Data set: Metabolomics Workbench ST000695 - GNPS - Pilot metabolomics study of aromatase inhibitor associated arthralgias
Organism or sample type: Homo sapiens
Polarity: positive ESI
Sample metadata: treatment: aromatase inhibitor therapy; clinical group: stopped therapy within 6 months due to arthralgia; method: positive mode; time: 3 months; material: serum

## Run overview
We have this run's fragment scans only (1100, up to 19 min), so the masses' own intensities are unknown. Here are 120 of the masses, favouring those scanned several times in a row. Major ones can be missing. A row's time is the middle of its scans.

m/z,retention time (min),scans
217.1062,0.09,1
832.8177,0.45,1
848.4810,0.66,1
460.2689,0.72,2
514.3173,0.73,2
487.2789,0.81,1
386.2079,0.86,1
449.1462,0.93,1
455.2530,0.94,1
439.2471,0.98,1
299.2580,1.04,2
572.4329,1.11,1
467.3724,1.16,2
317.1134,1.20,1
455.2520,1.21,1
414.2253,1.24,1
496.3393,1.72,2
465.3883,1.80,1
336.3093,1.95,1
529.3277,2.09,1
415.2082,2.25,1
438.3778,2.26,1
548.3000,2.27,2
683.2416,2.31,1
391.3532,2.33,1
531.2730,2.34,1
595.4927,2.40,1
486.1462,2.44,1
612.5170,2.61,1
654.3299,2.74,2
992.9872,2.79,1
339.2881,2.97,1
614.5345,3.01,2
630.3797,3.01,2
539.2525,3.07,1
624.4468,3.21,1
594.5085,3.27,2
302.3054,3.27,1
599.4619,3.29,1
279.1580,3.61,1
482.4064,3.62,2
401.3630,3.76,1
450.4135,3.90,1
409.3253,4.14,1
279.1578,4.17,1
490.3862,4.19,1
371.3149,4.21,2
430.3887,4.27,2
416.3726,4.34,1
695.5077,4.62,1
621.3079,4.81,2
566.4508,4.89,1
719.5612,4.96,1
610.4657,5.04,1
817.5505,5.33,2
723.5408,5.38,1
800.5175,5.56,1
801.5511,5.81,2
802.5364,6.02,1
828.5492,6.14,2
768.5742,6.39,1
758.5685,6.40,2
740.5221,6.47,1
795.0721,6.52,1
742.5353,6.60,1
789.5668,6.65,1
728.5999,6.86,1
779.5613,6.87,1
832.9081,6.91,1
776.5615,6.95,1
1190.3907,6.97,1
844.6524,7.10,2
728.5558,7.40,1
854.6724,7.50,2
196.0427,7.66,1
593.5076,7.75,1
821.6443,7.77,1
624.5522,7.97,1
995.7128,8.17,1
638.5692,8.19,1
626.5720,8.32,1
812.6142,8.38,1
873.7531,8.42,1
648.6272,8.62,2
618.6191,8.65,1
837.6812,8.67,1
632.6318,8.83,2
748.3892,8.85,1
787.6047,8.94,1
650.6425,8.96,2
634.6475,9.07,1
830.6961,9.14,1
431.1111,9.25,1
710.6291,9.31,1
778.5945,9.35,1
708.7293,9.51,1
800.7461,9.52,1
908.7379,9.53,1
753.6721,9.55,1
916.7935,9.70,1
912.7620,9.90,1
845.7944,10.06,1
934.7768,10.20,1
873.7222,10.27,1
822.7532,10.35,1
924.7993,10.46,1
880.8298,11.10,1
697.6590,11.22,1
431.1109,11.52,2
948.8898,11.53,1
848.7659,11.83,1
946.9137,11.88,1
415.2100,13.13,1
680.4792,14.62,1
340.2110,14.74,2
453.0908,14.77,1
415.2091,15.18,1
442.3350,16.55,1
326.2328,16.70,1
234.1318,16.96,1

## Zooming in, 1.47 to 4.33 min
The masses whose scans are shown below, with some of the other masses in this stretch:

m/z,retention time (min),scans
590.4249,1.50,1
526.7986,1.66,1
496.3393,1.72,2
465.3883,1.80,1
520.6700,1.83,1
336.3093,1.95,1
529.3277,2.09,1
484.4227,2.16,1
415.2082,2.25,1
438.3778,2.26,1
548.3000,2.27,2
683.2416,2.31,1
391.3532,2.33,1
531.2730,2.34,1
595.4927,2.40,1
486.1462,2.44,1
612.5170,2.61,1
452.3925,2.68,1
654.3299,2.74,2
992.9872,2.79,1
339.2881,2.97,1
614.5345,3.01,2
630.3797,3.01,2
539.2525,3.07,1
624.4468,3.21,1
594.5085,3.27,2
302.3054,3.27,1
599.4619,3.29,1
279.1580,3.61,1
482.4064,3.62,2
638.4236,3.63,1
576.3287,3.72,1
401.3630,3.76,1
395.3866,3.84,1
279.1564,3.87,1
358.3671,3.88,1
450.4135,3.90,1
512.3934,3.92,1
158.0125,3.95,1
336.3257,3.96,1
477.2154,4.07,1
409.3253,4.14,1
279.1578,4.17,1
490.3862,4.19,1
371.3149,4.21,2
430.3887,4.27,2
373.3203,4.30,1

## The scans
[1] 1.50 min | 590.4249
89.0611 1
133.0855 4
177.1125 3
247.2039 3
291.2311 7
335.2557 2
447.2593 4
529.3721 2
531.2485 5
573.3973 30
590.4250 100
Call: Best ion formula, uncertain: C31H60NO9+. This spectrum alone may not be enough to confirm it.

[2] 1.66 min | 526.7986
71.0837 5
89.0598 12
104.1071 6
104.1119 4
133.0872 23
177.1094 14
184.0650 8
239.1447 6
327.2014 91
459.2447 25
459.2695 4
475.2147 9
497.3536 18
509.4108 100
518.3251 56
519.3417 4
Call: Fragments with one fitting formula: 133.0872 C6H13O3+, 104.1071 C5H14NO+, 89.0598 C4H9O2+. Possible markers: 133.0872 (polyethylene glycol unit).

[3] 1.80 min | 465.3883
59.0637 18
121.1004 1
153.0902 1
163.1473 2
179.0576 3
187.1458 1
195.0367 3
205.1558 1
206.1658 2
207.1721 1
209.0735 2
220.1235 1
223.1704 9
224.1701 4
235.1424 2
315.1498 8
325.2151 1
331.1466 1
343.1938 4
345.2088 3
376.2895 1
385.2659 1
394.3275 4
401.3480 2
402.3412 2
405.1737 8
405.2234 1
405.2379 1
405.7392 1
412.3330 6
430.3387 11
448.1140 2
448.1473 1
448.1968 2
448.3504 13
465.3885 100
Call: Composition C24H53N2O6+; not identified further. Another ion of the same compound would help confirm this.

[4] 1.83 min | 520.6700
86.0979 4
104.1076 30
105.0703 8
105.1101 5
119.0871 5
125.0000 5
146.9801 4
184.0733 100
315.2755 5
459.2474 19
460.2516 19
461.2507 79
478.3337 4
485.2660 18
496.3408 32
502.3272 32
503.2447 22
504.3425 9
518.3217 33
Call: Fragments with one fitting formula: 105.0703 C8H9+, 104.1076 C5H14NO+. Possible markers: 104.1076 (choline).

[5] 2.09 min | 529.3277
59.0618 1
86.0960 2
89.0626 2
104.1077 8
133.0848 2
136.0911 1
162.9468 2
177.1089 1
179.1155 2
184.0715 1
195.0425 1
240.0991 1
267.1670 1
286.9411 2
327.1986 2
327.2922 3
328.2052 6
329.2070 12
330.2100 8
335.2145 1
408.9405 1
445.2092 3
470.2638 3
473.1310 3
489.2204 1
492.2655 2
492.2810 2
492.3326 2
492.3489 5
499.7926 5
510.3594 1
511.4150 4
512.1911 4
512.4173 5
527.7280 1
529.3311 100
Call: Fragments with one fitting formula: 104.1077 C5H14NO+, 86.0960 C5H12N+. Possible markers: 104.1077 (choline).

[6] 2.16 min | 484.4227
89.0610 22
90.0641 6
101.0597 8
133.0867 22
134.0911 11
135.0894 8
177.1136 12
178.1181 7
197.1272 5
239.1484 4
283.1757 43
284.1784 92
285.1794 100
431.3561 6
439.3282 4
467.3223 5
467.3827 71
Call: Fragments with one fitting formula: 133.0867 C6H13O3+, 89.0610 C4H9O2+. Possible markers: 133.0867 (polyethylene glycol unit), 89.0610 (polyethylene glycol unit).

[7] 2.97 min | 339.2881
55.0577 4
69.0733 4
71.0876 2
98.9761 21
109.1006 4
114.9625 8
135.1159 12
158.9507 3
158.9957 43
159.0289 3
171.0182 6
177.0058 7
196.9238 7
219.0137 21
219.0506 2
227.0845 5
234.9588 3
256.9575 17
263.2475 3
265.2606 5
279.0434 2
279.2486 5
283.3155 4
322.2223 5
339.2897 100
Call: Best ion formula, uncertain: C21H39O3+. May be an in-source fragment.

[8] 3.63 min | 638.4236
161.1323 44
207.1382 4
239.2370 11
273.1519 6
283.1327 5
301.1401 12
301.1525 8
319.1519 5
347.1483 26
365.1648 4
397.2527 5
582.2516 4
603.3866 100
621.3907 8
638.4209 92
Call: Precursor loses H2O + NH3 to 603.3866. Fragments with one fitting formula: 161.1323 C12H17+.

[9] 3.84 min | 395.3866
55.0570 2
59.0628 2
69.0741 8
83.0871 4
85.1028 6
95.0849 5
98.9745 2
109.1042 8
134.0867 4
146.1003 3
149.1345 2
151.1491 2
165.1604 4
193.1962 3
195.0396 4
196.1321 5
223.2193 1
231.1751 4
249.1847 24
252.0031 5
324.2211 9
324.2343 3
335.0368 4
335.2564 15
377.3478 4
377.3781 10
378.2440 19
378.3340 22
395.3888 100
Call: Assigned product ions: 377.3781 C26H49O+, 193.1962 C14H25+, 151.1491 C11H19+, 95.0849 C7H11+. Best ion formula, uncertain: C26H51O2+.

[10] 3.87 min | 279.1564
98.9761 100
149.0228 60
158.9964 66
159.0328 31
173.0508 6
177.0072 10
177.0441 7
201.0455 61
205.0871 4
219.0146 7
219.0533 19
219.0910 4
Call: Reads as calcium adduct ion (CaC10H27N2O4+). Confidence 0.73.

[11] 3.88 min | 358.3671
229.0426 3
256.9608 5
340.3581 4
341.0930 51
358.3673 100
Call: Best ion formula, uncertain: C22H48NO2+. A better scan would help confirm this.

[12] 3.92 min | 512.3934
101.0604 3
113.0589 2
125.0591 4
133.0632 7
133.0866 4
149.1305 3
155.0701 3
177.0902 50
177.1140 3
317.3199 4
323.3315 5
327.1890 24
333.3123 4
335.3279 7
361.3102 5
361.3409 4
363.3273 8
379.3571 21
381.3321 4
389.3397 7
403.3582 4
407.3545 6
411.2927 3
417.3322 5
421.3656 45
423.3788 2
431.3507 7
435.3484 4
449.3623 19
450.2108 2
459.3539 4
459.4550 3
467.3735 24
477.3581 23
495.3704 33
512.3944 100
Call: Likely formula C29H50O6 ([M+NH4]+, ion C29H54NO6+). Confidence 0.86.

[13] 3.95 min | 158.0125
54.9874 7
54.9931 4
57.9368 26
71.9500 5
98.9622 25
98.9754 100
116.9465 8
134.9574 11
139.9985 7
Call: Likely inorganic or metal-containing ion. Confidence 0.80.

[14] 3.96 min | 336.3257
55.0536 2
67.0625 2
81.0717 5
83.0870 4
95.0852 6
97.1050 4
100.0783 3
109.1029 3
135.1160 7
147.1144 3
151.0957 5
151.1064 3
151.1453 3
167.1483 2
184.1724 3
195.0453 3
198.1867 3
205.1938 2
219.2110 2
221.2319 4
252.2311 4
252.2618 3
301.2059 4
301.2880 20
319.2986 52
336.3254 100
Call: Composition C22H42NO+; not identified further. A better scan would help confirm this. Confidence 0.98.

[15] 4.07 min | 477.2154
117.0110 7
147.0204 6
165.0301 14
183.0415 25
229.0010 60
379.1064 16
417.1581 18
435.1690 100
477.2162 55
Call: Assigned product ions: 435.1690 C19H33O7P2+, 417.1581 C19H31O6P2+, 379.1064 C15H25O7P2+, 147.0204 C5H8O3P+. Best ion formula, uncertain: C22H39O7P2+. Confidence 0.74.

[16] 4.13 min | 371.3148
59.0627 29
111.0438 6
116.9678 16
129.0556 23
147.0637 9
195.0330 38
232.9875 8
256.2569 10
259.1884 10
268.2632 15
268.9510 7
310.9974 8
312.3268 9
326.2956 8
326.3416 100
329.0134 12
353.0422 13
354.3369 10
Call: Composition C22H43O4+; not identified further. Some main peaks are unassigned, so the spectrum may be mixed.

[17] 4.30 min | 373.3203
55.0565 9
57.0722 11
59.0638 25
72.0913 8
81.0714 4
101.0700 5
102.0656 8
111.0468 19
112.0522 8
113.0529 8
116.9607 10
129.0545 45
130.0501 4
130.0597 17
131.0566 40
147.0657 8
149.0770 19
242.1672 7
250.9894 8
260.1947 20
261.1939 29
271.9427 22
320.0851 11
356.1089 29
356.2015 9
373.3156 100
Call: Fragments with one fitting formula: 130.0501 C5H8NO3+, 102.0656 C3H8N3O+.

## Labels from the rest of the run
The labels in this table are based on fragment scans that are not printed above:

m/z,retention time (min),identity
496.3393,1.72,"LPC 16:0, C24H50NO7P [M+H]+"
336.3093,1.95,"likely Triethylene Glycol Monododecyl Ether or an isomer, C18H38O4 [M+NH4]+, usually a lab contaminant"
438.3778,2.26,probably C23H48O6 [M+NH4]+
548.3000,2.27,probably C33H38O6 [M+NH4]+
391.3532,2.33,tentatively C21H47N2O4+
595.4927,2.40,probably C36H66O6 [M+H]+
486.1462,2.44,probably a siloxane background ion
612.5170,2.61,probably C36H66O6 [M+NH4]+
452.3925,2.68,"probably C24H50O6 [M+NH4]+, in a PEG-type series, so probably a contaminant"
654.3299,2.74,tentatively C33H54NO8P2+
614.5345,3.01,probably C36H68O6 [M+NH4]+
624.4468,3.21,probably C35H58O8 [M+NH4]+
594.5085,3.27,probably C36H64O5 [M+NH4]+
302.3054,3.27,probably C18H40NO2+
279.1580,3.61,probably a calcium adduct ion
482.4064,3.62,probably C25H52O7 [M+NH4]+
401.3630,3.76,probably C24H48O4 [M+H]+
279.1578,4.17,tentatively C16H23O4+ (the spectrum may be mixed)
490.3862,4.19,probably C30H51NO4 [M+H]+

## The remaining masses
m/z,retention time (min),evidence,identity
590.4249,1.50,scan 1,tentatively C31H60NO9+
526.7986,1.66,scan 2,unlabelled
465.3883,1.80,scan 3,probably C24H53N2O6+
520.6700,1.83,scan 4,unlabelled
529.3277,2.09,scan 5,unlabelled
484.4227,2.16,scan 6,unlabelled
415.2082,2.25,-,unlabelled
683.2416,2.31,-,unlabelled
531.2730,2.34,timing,probably [M+H]+ of the molecule that gives 548.3000 (C33H38O6)
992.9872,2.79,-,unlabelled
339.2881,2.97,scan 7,tentatively C21H39O3+
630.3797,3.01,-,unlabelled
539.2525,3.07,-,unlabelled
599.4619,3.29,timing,probably [M+Na]+ of the molecule that gives 594.5085 (C36H64O5)
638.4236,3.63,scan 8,unlabelled
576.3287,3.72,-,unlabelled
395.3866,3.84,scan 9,tentatively C26H51O2+
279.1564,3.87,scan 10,probably a calcium adduct ion
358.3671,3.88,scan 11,tentatively C22H48NO2+
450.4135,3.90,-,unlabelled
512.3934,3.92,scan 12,probably C29H50O6 [M+NH4]+
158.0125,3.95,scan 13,probably an inorganic or metal-containing ion
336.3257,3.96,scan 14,probably C22H42NO+
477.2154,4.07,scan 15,tentatively C22H39O7P2+
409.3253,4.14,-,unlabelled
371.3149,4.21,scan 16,probably C22H43O4+ (the spectrum may be mixed)
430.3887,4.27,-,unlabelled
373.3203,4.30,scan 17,unlabelled

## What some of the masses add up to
- At 2.27 min, 2 masses probably come from one molecule, C33H38O6: 548.3000 [M+NH4]+ and 531.2730 [M+H]+.
- At 3.27 min, 2 masses probably come from one molecule, C36H64O5: 594.5085 [M+NH4]+ and 599.4619 [M+Na]+.